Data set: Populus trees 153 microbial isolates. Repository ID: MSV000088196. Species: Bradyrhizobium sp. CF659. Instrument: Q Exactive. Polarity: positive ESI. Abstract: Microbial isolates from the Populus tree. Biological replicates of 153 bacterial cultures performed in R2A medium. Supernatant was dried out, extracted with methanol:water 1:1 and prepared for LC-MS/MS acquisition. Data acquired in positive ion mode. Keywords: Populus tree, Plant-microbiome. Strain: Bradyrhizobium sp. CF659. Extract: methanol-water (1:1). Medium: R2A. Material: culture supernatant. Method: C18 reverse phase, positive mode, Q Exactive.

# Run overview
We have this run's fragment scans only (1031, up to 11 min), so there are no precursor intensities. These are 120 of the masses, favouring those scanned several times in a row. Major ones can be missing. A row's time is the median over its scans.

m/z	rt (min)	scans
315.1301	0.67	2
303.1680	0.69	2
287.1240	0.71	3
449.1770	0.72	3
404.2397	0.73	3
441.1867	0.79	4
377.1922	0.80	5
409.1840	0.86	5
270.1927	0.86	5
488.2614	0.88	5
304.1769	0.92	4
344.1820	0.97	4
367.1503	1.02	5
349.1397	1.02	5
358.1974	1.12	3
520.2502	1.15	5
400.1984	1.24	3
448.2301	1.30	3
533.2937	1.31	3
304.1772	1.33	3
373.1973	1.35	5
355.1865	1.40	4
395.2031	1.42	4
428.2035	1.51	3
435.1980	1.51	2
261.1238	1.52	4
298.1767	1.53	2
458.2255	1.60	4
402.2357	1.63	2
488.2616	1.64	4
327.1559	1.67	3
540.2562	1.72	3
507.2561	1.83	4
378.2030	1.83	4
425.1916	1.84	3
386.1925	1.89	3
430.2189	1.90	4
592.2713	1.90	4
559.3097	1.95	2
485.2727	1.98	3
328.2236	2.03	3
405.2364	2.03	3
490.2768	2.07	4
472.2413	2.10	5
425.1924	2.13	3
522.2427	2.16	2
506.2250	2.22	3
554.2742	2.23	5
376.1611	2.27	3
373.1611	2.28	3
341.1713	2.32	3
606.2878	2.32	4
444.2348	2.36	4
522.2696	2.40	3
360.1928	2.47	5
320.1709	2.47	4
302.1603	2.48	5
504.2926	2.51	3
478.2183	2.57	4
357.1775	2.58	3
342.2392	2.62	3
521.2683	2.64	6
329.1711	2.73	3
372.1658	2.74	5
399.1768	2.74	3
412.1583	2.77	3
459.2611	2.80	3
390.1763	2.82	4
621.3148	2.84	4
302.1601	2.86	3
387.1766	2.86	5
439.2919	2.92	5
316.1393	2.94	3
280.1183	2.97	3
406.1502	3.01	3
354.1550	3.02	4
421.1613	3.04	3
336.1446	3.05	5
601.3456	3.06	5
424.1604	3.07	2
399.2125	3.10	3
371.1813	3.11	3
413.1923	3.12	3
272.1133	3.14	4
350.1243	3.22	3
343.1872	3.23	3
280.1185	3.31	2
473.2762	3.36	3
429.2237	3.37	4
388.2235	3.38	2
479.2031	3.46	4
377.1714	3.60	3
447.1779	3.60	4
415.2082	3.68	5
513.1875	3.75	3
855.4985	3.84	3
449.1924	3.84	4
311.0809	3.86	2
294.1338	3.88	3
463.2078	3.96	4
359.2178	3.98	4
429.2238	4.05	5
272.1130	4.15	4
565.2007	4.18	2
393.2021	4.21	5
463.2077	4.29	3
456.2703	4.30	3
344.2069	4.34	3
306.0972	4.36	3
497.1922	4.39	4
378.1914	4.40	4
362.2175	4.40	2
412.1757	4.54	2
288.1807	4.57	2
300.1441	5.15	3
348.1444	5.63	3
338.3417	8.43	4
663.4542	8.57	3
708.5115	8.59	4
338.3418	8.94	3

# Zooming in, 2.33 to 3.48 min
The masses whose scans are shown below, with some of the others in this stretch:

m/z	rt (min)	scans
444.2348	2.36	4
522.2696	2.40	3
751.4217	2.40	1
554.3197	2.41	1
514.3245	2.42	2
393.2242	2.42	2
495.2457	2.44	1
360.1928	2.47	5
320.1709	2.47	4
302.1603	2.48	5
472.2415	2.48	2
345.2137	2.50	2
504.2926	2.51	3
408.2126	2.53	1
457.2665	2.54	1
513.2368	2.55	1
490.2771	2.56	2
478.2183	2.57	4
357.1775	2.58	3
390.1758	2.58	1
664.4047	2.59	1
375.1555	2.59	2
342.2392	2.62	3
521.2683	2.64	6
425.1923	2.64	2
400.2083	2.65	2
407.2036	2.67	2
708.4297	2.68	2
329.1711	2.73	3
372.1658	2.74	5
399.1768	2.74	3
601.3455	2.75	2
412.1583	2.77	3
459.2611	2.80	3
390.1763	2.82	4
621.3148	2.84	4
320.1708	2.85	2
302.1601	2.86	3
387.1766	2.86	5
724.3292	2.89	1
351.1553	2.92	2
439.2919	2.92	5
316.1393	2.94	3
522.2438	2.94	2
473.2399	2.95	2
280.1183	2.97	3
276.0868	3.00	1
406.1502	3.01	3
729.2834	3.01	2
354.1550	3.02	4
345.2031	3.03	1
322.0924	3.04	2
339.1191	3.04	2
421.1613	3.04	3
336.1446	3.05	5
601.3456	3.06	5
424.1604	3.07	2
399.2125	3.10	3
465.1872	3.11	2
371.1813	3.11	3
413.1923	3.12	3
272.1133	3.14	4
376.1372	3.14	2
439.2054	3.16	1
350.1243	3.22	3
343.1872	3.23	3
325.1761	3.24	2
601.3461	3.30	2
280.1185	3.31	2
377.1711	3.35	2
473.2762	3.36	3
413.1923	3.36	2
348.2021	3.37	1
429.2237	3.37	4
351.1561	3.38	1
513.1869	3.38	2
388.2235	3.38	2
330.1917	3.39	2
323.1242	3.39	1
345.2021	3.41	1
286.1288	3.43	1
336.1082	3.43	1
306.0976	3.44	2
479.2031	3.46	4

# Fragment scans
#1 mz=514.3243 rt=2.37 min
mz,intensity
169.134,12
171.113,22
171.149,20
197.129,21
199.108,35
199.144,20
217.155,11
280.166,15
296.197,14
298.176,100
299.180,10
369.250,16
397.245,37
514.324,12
C24H44N5O7+; most likely C24H43N5O7 as [M+H]+. No structure assigned.
Structure candidates for C24H43N5O7 [M+H]+, most likely first:
  CC(C)C(NC(=O)C(NC(=O)C(NC(=O)C1CCCN1C(=O)C(N)C(C)O)C(C)C)C(C)C)C(=O)O (in silico): 11%
  none of these: 89%
Annotated peaks:
  m/z 169.134 C9H17N2O+
  m/z 171.113 C8H15N2O2+
  m/z 171.149 C9H19N2O+
  m/z 197.129 C10H17N2O2+
  m/z 199.108 C9H15N2O3+
  m/z 199.144 C10H19N2O2+
  m/z 217.155 C10H21N2O3+
  m/z 280.166 C14H22N3O3+
  m/z 296.197 C15H26N3O3+
  m/z 298.176 C14H24N3O4+
  m/z 369.250 C18H33N4O4+
  m/z 397.245 C19H33N4O5+
  m/z 514.324 precursor

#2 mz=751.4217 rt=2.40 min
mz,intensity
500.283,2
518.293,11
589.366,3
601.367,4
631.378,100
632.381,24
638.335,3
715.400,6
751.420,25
Ion C41H52FN10O3+; neutral C41H51FN10O3, RDBE 21; structure open.
Annotated peaks:
  m/z 715.400 C41H48FN10O+ (2 H2O lost)
  m/z 751.420 precursor

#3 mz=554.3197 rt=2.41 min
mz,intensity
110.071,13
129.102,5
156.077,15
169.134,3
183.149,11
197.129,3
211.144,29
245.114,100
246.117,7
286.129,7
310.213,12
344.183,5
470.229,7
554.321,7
C26H44N5O8+; most likely C26H43N5O8 as [M+H]+. No structure assigned.
Structure candidates for C26H43N5O8 [M+H]+, most likely first:
  CC(C)CC(N)C(=O)N1CCCC1C(=O)NC(C(=O)N1CCCC1C(=O)NC(CCC(=O)O)C(=O)O)C(C)C (in silico): 9%
  CCC(C)C(N)C(=O)N1CCCC1C(=O)NC(C(=O)N1CCCC1C(=O)NC(CCC(=O)O)C(=O)O)C(C)C (in silico): 3%
  none of these: 88%
Annotated peaks:
  m/z 110.071 C5H8N3+
  m/z 129.102 C6H13N2O+
  m/z 156.077 C6H10N3O2+
  m/z 183.149 C10H19N2O+
  m/z 211.144 C11H19N2O2+
  m/z 245.114 C10H17N2O5+
  m/z 286.129 C13H20NO6+
  m/z 310.213 C16H28N3O3+
  m/z 344.183 C15H26N3O6+
  m/z 554.321 precursor

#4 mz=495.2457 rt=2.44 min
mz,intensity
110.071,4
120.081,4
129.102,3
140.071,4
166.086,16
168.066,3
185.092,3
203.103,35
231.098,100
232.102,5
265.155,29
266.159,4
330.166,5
C23H35N4O8+; most likely C23H34N4O8 as [M+H]+. No structure assigned.
Structure candidates for C23H34N4O8 [M+H]+, most likely first:
  CC(C)C(NC(=O)C(CCC(=O)O)NC(=O)C(N)C(C)O)C(=O)NC(Cc1ccccc1)C(=O)O (in silico): 17%
  none of these: 83%
Annotated peaks:
  m/z 110.071 C5H8N3+
  m/z 140.071 C7H10NO2+
  m/z 166.086 C9H12NO2+
  m/z 203.103 C8H15N2O4+
  m/z 231.098 C9H15N2O5+
  m/z 265.155 C14H21N2O3+
  m/z 330.166 C14H24N3O6+

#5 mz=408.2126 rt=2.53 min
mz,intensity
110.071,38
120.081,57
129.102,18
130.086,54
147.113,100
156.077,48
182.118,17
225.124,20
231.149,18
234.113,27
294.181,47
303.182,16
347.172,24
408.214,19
C20H30N3O6+; most likely C20H29N3O6 as [M+H]+. No structure assigned.
Annotated peaks:
  m/z 110.071 C5H8N3+
  m/z 129.102 C6H13N2O+
  m/z 130.086 C6H12NO2+
  m/z 147.113 C6H15N2O2+
  m/z 156.077 C6H10N3O2+
  m/z 182.118 C10H16NO2+
  m/z 225.124 C11H17N2O3+
  m/z 231.149 C14H19N2O+
  m/z 234.113 C13H16NO3+
  m/z 294.181 C15H24N3O3+
  m/z 347.172 C19H25NO5+•
  m/z 408.214 precursor

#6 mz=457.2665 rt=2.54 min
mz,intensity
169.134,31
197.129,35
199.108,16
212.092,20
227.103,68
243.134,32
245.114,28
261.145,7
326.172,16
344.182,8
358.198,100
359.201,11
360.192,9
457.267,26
C21H37N4O7+; most likely C21H36N4O7 as [M+H]+. No structure assigned.
Annotated peaks:
  m/z 169.134 C9H17N2O+
  m/z 197.129 C10H17N2O2+
  m/z 199.108 C9H15N2O3+
  m/z 212.092 C10H14NO4+
  m/z 227.103 C10H15N2O4+
  m/z 243.134 C11H19N2O4+
  m/z 245.114 C10H17N2O5+
  m/z 261.145 C11H21N2O5+
  m/z 326.172 C15H24N3O5+
  m/z 344.182 C15H26N3O6+
  m/z 358.198 C16H28N3O6+ (C5H9NO lost)
  m/z 360.192 C19H26N3O4+
  m/z 457.267 precursor

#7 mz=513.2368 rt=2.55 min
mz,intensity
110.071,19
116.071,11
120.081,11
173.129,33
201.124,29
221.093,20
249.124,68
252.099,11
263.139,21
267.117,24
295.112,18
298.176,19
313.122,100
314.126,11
C23H37N4O7S+; most likely C23H36N4O7S as [M+H]+. No structure assigned.
Annotated peaks:
  m/z 110.071 C5H8N3+
  m/z 116.071 C5H10NO2+
  m/z 173.129 C8H17N2O2+
  m/z 201.124 C9H17N2O3+
  m/z 221.093 C11H13N2O3+
  m/z 249.124 C13H17N2O3+
  m/z 252.099 C11H14N3O4+
  m/z 263.139 C14H19N2O3+
  m/z 295.112 C14H19N2O3S+
  m/z 298.176 C14H24N3O4+
  m/z 313.122 C14H21N2O4S+

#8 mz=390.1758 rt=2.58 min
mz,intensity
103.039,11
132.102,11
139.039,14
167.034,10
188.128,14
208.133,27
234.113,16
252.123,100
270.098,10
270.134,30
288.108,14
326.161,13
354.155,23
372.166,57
The ion is C17H28NO9+. Class: Carboxylic acids and derivatives.
Annotated peaks:
  m/z 103.039 C4H7O3+
  m/z 132.102 C6H14NO2+
  m/z 139.039 C7H7O3+
  m/z 167.034 C8H7O4+
  m/z 188.128 C9H18NO3+
  m/z 208.133 C12H18NO2+
  m/z 252.123 C13H18NO4+
  m/z 270.098 C12H16NO6+
  m/z 270.134 C13H20NO5+
  m/z 288.108 C12H18NO7+
  m/z 326.161 C16H24NO6+ (CH2O2 + H2O lost)
  m/z 354.155 C17H24NO7+ (2 H2O lost)
  m/z 372.166 C17H26NO8+ (H2O lost)

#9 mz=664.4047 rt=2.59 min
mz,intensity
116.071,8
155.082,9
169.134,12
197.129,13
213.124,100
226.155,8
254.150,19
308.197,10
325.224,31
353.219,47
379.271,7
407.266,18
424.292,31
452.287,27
C32H54N7O8+; most likely C32H53N7O8 as [M+H]+. No structure assigned.
Annotated peaks:
  m/z 116.071 C5H10NO2+
  m/z 155.082 C7H11N2O2+
  m/z 169.134 C9H17N2O+
  m/z 197.129 C10H17N2O2+
  m/z 213.124 C10H17N2O3+
  m/z 226.155 C11H20N3O2+
  m/z 254.150 C12H20N3O3+
  m/z 308.197 C16H26N3O3+
  m/z 325.224 C16H29N4O3+
  m/z 353.219 C17H29N4O4+
  m/z 407.266 C21H35N4O4+
  m/z 452.287 C22H38N5O5+

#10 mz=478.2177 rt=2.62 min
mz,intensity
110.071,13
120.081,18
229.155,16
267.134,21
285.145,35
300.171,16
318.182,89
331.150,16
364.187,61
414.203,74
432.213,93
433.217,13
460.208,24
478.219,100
C23H32N3O8+; most likely C23H31N3O8 as [M+H]+. No structure assigned. Class: Carboxylic acids and derivatives.
Annotated peaks:
  m/z 110.071 C5H8N3+
  m/z 229.155 C11H21N2O3+
  m/z 267.134 C13H19N2O4+
  m/z 285.145 C13H21N2O5+
  m/z 300.171 C17H22N3O2+
  m/z 318.182 C17H24N3O3+
  m/z 331.150 C14H23N2O7+
  m/z 364.187 C18H26N3O5+
  m/z 414.203 C22H28N3O5+ (CH2O2 + H2O lost)
  m/z 432.213 C22H30N3O6+ (CH2O2 lost)
  m/z 460.208 C23H30N3O7+ (H2O lost)
  m/z 478.219 precursor

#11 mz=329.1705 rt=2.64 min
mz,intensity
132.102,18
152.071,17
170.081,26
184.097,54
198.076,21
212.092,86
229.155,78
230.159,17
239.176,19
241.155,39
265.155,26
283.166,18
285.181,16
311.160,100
C15H25N2O6+; most likely C15H24N2O6 as [M+H]+. No structure assigned.
Annotated peaks:
  m/z 132.102 C6H14NO2+
  m/z 152.071 C8H10NO2+
  m/z 170.081 C8H12NO3+
  m/z 184.097 C9H14NO3+
  m/z 198.076 C9H12NO4+
  m/z 212.092 C10H14NO4+
  m/z 229.155 C11H21N2O3+
  m/z 239.176 C13H23N2O2+ (C2H2O4 lost)
  m/z 241.155 C12H21N2O3+ (C3H4O3 lost)
  m/z 265.155 C14H21N2O3+ (CH2O2 + H2O lost)
  m/z 283.166 C14H23N2O4+ (CH2O2 lost)
  m/z 285.181 C14H25N2O4+ (CO2 lost)
  m/z 311.160 C15H23N2O5+ (H2O lost)

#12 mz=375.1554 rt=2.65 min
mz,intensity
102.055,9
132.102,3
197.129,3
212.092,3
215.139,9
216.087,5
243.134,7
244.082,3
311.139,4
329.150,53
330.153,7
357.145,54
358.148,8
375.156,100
C19H23N2O6+; most likely C19H22N2O6 as [M+H]+. No structure assigned.
Annotated peaks:
  m/z 102.055 C4H8NO2+
  m/z 132.102 C6H14NO2+
  m/z 197.129 C10H17N2O2+
  m/z 212.092 C10H14NO4+
  m/z 216.087 C9H14NO5+
  m/z 243.134 C11H19N2O4+
  m/z 244.082 C10H14NO6+
  m/z 311.139 C18H19N2O3+ (CH2O2 + H2O lost)
  m/z 329.150 C18H21N2O4+ (CH2O2 lost)
  m/z 357.145 C19H21N2O5+ (H2O lost)
  m/z 375.156 precursor

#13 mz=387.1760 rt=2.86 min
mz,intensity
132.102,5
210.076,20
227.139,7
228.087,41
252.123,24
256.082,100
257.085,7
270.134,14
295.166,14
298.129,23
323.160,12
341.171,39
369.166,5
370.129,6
C17H27N2O8+; most likely C17H26N2O8 as [M+H]+. No structure assigned. Class: Carboxylic acids and derivatives.
Annotated peaks:
  m/z 132.102 C6H14NO2+
  m/z 210.076 C10H12NO4+
  m/z 227.139 C11H19N2O3+
  m/z 228.087 C10H14NO5+
  m/z 252.123 C13H18NO4+
  m/z 256.082 C11H14NO6+
  m/z 270.134 C13H20NO5+
  m/z 295.166 C15H23N2O4+ (C2H4O4 lost)
  m/z 298.129 C14H20NO6+ (C3H7NO2 lost)
  m/z 323.160 C16H23N2O5+ (CH2O2 + H2O lost)
  m/z 341.171 C16H25N2O6+ (CH2O2 lost)
  m/z 369.166 C17H25N2O7+ (H2O lost)

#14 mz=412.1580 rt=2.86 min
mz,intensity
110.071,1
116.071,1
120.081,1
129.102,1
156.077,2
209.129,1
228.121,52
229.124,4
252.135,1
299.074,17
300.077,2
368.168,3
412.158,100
C17H27NNaO9+; most likely C17H27NO9 as [M+Na]+. No structure assigned. Class: Carboxylic acids and derivatives. Another ion of the same compound would help confirm this.
Annotated peaks:
  m/z 228.121 C9H19NNaO4+
  m/z 299.074 C11H16NaO8+
  m/z 368.168 C16H27NNaO7+ (CO2 lost)
  m/z 412.158 precursor

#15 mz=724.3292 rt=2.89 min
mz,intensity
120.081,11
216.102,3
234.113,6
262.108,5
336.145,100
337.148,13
C34H50N3O14+; most likely C17H23NO7 as [2M+NH4]+. No structure assigned. Another ion of the same compound would help confirm this.
Annotated peaks:
  m/z 234.113 C13H16NO3+
  m/z 262.108 C14H16NO4+
  m/z 336.145 C17H22NO6+

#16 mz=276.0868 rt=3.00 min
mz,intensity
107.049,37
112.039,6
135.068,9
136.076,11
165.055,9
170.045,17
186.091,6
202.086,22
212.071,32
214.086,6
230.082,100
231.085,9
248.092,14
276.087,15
The ion is C14H14NO5+. Class: Carboxylic acids and derivatives.
Annotated peaks:
  m/z 107.049 C7H7O+
  m/z 112.039 C5H6NO2+
  m/z 136.076 C8H10NO+
  m/z 165.055 C9H9O3+
  m/z 170.045 C7H8NO4+
  m/z 186.091 C12H12NO+ (C2H2O4 lost)
  m/z 202.086 C12H12NO2+ (C2H2O3 lost)
  m/z 212.071 C13H10NO2+ (CH2O2 + H2O lost)
  m/z 214.086 C13H12NO2+ (CH2O3 lost)
  m/z 230.082 C13H12NO3+ (CH2O2 lost)
  m/z 248.092 C13H14NO4+ (CO lost)
  m/z 276.087 precursor

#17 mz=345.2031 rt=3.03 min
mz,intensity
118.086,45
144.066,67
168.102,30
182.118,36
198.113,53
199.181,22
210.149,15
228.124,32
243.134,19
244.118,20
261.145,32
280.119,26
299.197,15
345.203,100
Mass differences fit CH2O2 to 299.197. Tentative formulas, best first: C16H29N2O6+ 0.76. The first would be C16H28N2O6 as [M+H]+. If C16H29N2O6+: fragment formulas: 299.197 C15H27N2O4+, 261.145 C11H21N2O5+, 244.118 C11H18NO5+, 243.134 C11H19N2O4+, 228.124 C11H18NO4+, 210.149 C12H20NO2+, 199.181 C11H23N2O+, 198.113 C10H16NO3+, 182.118 C10H16NO2+, 168.102 C9H14NO2+, 144.066 C6H10NO3+, 118.086 C5H12NO2+. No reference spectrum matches.

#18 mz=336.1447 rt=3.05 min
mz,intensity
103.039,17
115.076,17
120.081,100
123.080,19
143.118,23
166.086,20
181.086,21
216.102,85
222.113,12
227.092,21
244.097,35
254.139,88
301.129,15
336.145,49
Best ion formula, uncertain: C17H22NO6+.
Annotated peaks:
  m/z 103.039 C4H7O3+
  m/z 115.076 C6H11O2+
  m/z 123.080 C8H11O+
  m/z 166.086 C9H12NO2+
  m/z 181.086 C10H13O3+
  m/z 216.102 C13H14NO2+
  m/z 222.113 C12H16NO3+
  m/z 227.092 C11H15O5+
  m/z 244.097 C14H14NO3+ (C3H8O3 lost)
  m/z 254.139 C13H20NO4+ (C4H2O2 lost)
  m/z 336.145 precursor

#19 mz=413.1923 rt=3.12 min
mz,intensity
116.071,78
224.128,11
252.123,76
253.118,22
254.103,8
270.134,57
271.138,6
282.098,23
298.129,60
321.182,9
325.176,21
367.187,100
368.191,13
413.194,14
C19H29N2O8+; most likely C19H28N2O8 as [M+H]+. No structure assigned. Class: Carboxylic acids and derivatives.
Annotated peaks:
  m/z 116.071 C5H10NO2+
  m/z 224.128 C12H18NO3+
  m/z 252.123 C13H18NO4+
  m/z 253.118 C12H17N2O4+
  m/z 254.103 C12H16NO5+
  m/z 270.134 C13H20NO5+
  m/z 282.098 C13H16NO6+
  m/z 298.129 C14H20NO6+
  m/z 321.182 C17H25N2O4+ (C2H4O4 lost)
  m/z 325.176 C16H25N2O5+ (C3H4O3 lost)
  m/z 367.187 C18H27N2O6+ (CH2O2 lost)
  m/z 413.194 precursor

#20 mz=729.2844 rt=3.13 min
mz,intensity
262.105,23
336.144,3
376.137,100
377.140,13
C34H46N2NaO14+; most likely C17H23NO7 as [2M+Na]+. No structure assigned. Class: Carboxylic acids and derivatives. Another ion of the same compound would help confirm this.
Annotated peaks:
  m/z 262.105 C12H17NNaO4+
  m/z 376.137 C17H23NNaO7+

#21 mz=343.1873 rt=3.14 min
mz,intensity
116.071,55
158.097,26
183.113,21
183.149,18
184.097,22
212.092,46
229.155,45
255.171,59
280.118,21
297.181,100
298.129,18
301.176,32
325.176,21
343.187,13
C16H27N2O6+; most likely C16H26N2O6 as [M+H]+. No structure assigned.
Annotated peaks:
  m/z 116.071 C5H10NO2+
  m/z 158.097 C11H12N+
  m/z 183.113 C9H15N2O2+
  m/z 183.149 C10H19N2O+
  m/z 184.097 C9H14NO3+
  m/z 212.092 C10H14NO4+
  m/z 229.155 C11H21N2O3+
  m/z 255.171 C13H23N2O3+ (C3H4O3 lost)
  m/z 280.118 C14H18NO5+
  m/z 297.181 C15H25N2O4+ (CH2O2 lost)
  m/z 298.129 C14H20NO6+ (C2H7N lost)
  m/z 301.176 C14H25N2O5+ (C2H2O lost)
  m/z 325.176 C16H25N2O5+ (H2O lost)
  m/z 343.187 precursor

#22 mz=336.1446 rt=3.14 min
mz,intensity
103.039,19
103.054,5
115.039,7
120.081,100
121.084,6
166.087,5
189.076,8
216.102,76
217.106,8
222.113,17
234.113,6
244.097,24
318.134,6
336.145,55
Comes out with scan 20, and together they fit one molecule, C17H23NO7, as [2M+Na]+ there and [M+H-H2O]+ here. The ion is then C17H22NO6+.
Annotated peaks:
  m/z 103.039 C4H7O3+
  m/z 103.054 C8H7+
  m/z 115.039 C5H7O3+
  m/z 166.087 C9H12NO2+
  m/z 189.076 C8H13O5+
  m/z 216.102 C13H14NO2+
  m/z 222.113 C12H16NO3+
  m/z 234.113 C13H16NO3+
  m/z 244.097 C14H14NO3+ (C3H8O3 lost)
  m/z 318.134 C17H20NO5+ (H2O lost)
  m/z 336.145 precursor

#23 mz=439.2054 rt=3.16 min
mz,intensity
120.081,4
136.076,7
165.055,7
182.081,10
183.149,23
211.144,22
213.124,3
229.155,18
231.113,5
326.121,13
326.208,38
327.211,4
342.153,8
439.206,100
C19H32N2NaO8+; most likely C19H32N2O8 as [M+Na]+. No structure assigned. Class: Carboxylic acids and derivatives. Another ion of the same compound would help confirm this.
Annotated peaks:
  m/z 136.076 C8H10NO+
  m/z 165.055 C9H9O3+
  m/z 182.081 C9H12NO3+
  m/z 183.149 C10H19N2O+
  m/z 211.144 C11H19N2O2+
  m/z 213.124 C10H17N2O3+
  m/z 229.155 C11H21N2O3+
  m/z 231.113 C13H15N2O2+
  m/z 326.121 C13H21NNaO7+
  m/z 342.153 C14H25NNaO7+ (C5H7NO lost)
  m/z 439.206 precursor

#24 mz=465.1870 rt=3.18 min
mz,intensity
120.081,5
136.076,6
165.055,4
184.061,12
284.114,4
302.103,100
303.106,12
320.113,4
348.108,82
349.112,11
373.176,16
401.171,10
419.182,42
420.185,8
C22H29N2O9+; most likely C22H28N2O9 as [M+H]+. No structure assigned.
Annotated peaks:
  m/z 136.076 C8H10NO+
  m/z 184.061 C8H10NO4+
  m/z 284.114 C13H18NO6+
  m/z 302.103 C16H16NO5+
  m/z 320.113 C16H18NO6+
  m/z 348.108 C17H18NO7+
  m/z 373.176 C20H25N2O5+ (C2H4O4 lost)
  m/z 401.171 C21H25N2O6+ (CH2O2 + H2O lost)
  m/z 419.182 C21H27N2O7+ (CH2O2 lost)

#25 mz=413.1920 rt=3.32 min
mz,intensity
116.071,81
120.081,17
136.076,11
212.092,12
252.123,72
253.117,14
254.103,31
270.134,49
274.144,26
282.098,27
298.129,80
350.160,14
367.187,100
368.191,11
C19H29N2O8+; most likely C19H28N2O8 as [M+H]+. No structure assigned. Class: Carboxylic acids and derivatives.
Annotated peaks:
  m/z 116.071 C5H10NO2+
  m/z 136.076 C8H10NO+
  m/z 212.092 C10H14NO4+
  m/z 252.123 C13H18NO4+
  m/z 254.103 C12H16NO5+
  m/z 270.134 C13H20NO5+
  m/z 274.144 C16H20NO3+
  m/z 282.098 C13H16NO6+
  m/z 298.129 C14H20NO6+
  m/z 350.160 C18H24NO6+ (CH5NO2 lost)
  m/z 367.187 C18H27N2O6+ (CH2O2 lost)

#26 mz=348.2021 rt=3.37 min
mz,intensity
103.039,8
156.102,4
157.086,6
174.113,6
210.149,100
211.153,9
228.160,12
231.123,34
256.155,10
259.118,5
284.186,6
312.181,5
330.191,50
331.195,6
C16H30NO7+; most likely C16H29NO7 as [M+H]+. No structure assigned.
Annotated peaks:
  m/z 103.039 C4H7O3+
  m/z 156.102 C8H14NO2+
  m/z 157.086 C8H13O3+
  m/z 174.113 C8H16NO3+
  m/z 210.149 C12H20NO2+
  m/z 228.160 C12H22NO3+
  m/z 231.123 C11H19O5+
  m/z 256.155 C13H22NO4+ (C3H8O3 lost)
  m/z 259.118 C12H19O6+ (C4H11NO lost)
  m/z 284.186 C15H26NO4+ (CH2O2 + H2O lost)
  m/z 312.181 C16H26NO5+ (2 H2O lost)
  m/z 330.191 C16H28NO6+ (H2O lost)

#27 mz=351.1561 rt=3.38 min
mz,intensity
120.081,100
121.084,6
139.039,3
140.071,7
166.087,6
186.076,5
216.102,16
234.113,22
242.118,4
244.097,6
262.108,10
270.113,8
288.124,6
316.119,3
C17H23N2O6+; most likely C17H22N2O6 as [M+H]+. No structure assigned. Class: Carboxylic acids and derivatives.
Annotated peaks:
  m/z 140.071 C7H10NO2+
  m/z 166.087 C9H12NO2+
  m/z 186.076 C8H12NO4+
  m/z 216.102 C13H14NO2+
  m/z 234.113 C13H16NO3+
  m/z 242.118 C15H16NO2+
  m/z 244.097 C14H14NO3+
  m/z 262.108 C14H16NO4+ (C3H7NO2 lost)
  m/z 270.113 C16H16NO3+
  m/z 288.124 C16H18NO4+ (CH5NO2 lost)

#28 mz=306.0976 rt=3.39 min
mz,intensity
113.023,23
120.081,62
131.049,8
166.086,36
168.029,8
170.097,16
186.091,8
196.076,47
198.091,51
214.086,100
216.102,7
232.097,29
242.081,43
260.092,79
The ion is C15H16NO6+. Class: Carboxylic acids and derivatives.
Annotated peaks:
  m/z 113.023 C5H5O3+
  m/z 131.049 C9H7O+
  m/z 166.086 C9H12NO2+
  m/z 168.029 C7H6NO4+
  m/z 170.097 C12H12N+
  m/z 186.091 C12H12NO+
  m/z 196.076 C13H10NO+
  m/z 198.091 C13H12NO+
  m/z 214.086 C13H12NO2+ (C2H4O4 lost)
  m/z 216.102 C13H14NO2+ (C2H2O4 lost)
  m/z 232.097 C13H14NO3+ (C2H2O3 lost)
  m/z 242.081 C14H12NO3+ (CH2O2 + H2O lost)
  m/z 260.092 C14H14NO4+ (CH2O2 lost)

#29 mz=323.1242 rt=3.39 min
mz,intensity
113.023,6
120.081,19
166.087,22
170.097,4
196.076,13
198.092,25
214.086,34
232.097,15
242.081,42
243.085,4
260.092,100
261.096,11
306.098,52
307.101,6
C15H19N2O6+; most likely C15H15NO6 as [M+NH4]+. No structure assigned. Class: Carboxylic acids and derivatives.
Annotated peaks:
  m/z 113.023 C5H5O3+
  m/z 166.087 C9H12NO2+
  m/z 170.097 C12H12N+
  m/z 196.076 C13H10NO+
  m/z 198.092 C13H12NO+
  m/z 214.086 C13H12NO2+
  m/z 232.097 C13H14NO3+ (C2H5NO3 lost)
  m/z 242.081 C14H12NO3+
  m/z 260.092 C14H14NO4+ (CH5NO2 lost)
  m/z 306.098 C15H16NO6+ (NH3 lost)

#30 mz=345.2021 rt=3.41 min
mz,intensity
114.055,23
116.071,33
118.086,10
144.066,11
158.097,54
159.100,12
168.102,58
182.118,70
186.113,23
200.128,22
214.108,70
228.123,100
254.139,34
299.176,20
C16H29N2O6+; most likely C16H28N2O6 as [M+H]+. No structure assigned.
Annotated peaks:
  m/z 114.055 C5H8NO2+
  m/z 116.071 C5H10NO2+
  m/z 118.086 C5H12NO2+
  m/z 144.066 C6H10NO3+
  m/z 158.097 C11H12N+
  m/z 168.102 C9H14NO2+
  m/z 182.118 C10H16NO2+
  m/z 186.113 C9H16NO3+
  m/z 200.128 C10H18NO3+
  m/z 214.108 C10H16NO4+
  m/z 228.123 C11H18NO4+
  m/z 254.139 C13H20NO4+ (C3H9NO2 lost)

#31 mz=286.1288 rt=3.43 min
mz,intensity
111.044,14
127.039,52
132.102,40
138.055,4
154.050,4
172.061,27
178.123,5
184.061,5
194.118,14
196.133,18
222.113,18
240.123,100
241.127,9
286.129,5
The ion is C13H20NO6+. Class: Carboxylic acids and derivatives.
Annotated peaks:
  m/z 111.044 C6H7O2+
  m/z 127.039 C6H7O3+
  m/z 132.102 C6H14NO2+
  m/z 138.055 C7H8NO2+
  m/z 154.050 C7H8NO3+
  m/z 172.061 C7H10NO4+
  m/z 178.123 C11H16NO+
  m/z 184.061 C8H10NO4+
  m/z 194.118 C11H16NO2+ (C2H4O4 lost)
  m/z 196.133 C11H18NO2+ (C2H2O4 lost)
  m/z 222.113 C12H16NO3+ (CH2O2 + H2O lost)
  m/z 240.123 C12H18NO4+ (CH2O2 lost)
  m/z 286.129 precursor

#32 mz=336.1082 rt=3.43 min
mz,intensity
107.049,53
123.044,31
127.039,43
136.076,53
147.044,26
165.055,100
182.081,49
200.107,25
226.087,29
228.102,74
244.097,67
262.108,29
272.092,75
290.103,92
The ion is C16H18NO7+. Class: Carboxylic acids and derivatives.
Annotated peaks:
  m/z 107.049 C7H7O+
  m/z 123.044 C7H7O2+
  m/z 127.039 C6H7O3+
  m/z 136.076 C8H10NO+
  m/z 147.044 C9H7O2+
  m/z 165.055 C9H9O3+
  m/z 182.081 C9H12NO3+
  m/z 200.107 C13H14NO+
  m/z 226.087 C14H12NO2+
  m/z 228.102 C14H14NO2+
  m/z 244.097 C14H14NO3+ (C2H4O4 lost)
  m/z 262.108 C14H16NO4+ (C2H2O3 lost)
  m/z 272.092 C15H14NO4+ (CH2O2 + H2O lost)
  m/z 290.103 C15H16NO5+ (CH2O2 lost)

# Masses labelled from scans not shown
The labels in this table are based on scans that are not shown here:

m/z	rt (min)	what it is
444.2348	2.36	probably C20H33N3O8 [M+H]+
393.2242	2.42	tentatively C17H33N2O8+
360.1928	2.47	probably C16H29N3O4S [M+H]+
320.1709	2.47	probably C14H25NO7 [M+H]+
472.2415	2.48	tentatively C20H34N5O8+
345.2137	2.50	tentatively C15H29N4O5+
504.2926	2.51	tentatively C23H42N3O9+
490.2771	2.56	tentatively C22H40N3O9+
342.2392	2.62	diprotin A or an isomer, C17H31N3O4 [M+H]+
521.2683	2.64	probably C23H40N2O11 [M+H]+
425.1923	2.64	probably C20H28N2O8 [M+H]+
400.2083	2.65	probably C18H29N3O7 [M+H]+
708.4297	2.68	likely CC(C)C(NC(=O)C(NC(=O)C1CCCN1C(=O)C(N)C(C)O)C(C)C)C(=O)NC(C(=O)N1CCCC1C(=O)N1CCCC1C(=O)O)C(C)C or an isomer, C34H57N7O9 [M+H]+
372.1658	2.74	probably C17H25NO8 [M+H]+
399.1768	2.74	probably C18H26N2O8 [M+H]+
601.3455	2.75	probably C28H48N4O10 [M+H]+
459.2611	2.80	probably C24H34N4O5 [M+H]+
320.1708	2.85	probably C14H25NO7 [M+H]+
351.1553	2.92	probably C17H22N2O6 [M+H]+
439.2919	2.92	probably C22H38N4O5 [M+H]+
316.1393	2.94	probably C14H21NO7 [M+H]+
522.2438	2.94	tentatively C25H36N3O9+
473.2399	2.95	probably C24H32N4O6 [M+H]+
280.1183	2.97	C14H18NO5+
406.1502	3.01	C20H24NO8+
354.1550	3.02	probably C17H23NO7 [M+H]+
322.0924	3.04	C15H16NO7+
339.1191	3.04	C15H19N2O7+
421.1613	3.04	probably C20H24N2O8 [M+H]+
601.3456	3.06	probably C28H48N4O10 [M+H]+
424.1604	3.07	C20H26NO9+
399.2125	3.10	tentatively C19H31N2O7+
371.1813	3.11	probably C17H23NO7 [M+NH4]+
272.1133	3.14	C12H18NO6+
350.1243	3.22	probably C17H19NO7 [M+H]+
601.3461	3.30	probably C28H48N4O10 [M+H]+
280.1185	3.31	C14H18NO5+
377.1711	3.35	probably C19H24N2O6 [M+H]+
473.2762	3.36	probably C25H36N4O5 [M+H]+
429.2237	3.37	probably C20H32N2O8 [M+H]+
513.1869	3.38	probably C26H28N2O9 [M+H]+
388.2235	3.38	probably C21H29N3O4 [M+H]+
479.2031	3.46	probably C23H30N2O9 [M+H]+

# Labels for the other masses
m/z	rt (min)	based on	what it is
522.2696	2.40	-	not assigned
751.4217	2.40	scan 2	C41H52FN10O3+
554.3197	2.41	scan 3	probably C26H43N5O8 [M+H]+
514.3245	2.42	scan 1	probably C24H43N5O7 [M+H]+
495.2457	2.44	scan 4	probably C23H34N4O8 [M+H]+
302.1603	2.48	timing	probably [M+H-H2O]+ of the molecule that gives 320.1709 (C14H25NO7)
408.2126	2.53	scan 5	probably C20H29N3O6 [M+H]+
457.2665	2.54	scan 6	probably C21H36N4O7 [M+H]+
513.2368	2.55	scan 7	probably C23H36N4O7S [M+H]+
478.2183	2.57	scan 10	probably C23H31N3O8 [M+H]+
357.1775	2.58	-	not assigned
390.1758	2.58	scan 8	C17H28NO9+
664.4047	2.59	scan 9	probably C32H53N7O8 [M+H]+
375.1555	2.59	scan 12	probably C19H22N2O6 [M+H]+
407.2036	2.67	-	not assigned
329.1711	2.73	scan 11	probably C15H24N2O6 [M+H]+
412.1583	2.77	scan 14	probably C17H27NO9 [M+Na]+
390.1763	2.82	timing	probably [M+H]+ of the molecule that gives 412.1583 (C17H27NO9)
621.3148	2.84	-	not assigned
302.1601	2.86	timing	probably [M+H-H2O]+ of the molecule that gives 320.1708 (C14H25NO7)
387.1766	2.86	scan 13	probably C17H26N2O8 [M+H]+
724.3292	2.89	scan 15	probably C17H23NO7 [2M+NH4]+
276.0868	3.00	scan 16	C14H14NO5+
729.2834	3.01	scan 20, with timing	probably [2M+Na]+ of the molecule that gives 354.1550 (C17H23NO7)
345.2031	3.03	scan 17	not assigned
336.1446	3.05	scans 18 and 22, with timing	probably [M+H-H2O]+ of the molecule that gives 354.1550 (C17H23NO7)
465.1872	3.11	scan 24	probably C22H28N2O9 [M+H]+
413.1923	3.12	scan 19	probably C19H28N2O8 [M+H]+
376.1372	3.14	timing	probably [M+Na]+ of the molecule that gives 371.1813 (C17H23NO7)
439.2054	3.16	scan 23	probably C19H32N2O8 [M+Na]+
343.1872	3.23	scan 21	probably C16H26N2O6 [M+H]+
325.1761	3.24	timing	probably [M+H-H2O]+ of the molecule that gives 343.1872 (C16H26N2O6)
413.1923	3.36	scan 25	probably C19H28N2O8 [M+H]+
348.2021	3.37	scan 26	probably C16H29NO7 [M+H]+
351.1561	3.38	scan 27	probably C17H22N2O6 [M+H]+
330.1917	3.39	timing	probably [M+H-H2O]+ of the molecule that gives 348.2021 (C16H29NO7)
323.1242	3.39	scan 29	probably C15H15NO6 [M+NH4]+
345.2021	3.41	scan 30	probably C16H28N2O6 [M+H]+
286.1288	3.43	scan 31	C13H20NO6+
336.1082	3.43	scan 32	C16H18NO7+
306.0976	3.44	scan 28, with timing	probably [M+H]+ of the molecule that gives 323.1242 (C15H15NO6)

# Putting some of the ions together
- At 2.47 min, 2 masses probably come from one molecule, C14H25NO7: 320.1709 [M+H]+ and 302.1603 [M+H-H2O]+.
- At 2.77 min, 2 masses probably come from one molecule, C17H27NO9: 412.1583 [M+Na]+ and 390.1763 [M+H]+.
- At 2.85 min, 2 masses probably come from one molecule, C14H25NO7: 320.1708 [M+H]+ and 302.1601 [M+H-H2O]+.
- At 3.02 min, 3 masses probably come from one molecule, C17H23NO7: 354.1550 [M+H]+, 336.1446 [M+H-H2O]+ and 729.2834 [2M+Na]+.
- At 3.11 min, 2 masses probably come from one molecule, C17H23NO7: 371.1813 [M+NH4]+ and 376.1372 [M+Na]+.
- At 3.23 min, 2 masses probably come from one molecule, C16H26N2O6: 343.1872 [M+H]+ and 325.1761 [M+H-H2O]+.
- At 3.37 min, 2 masses probably come from one molecule, C16H29NO7: 348.2021 [M+H]+ and 330.1917 [M+H-H2O]+.
- At 3.39 min, 2 masses probably come from one molecule, C15H15NO6: 323.1242 [M+NH4]+ and 306.0976 [M+H]+.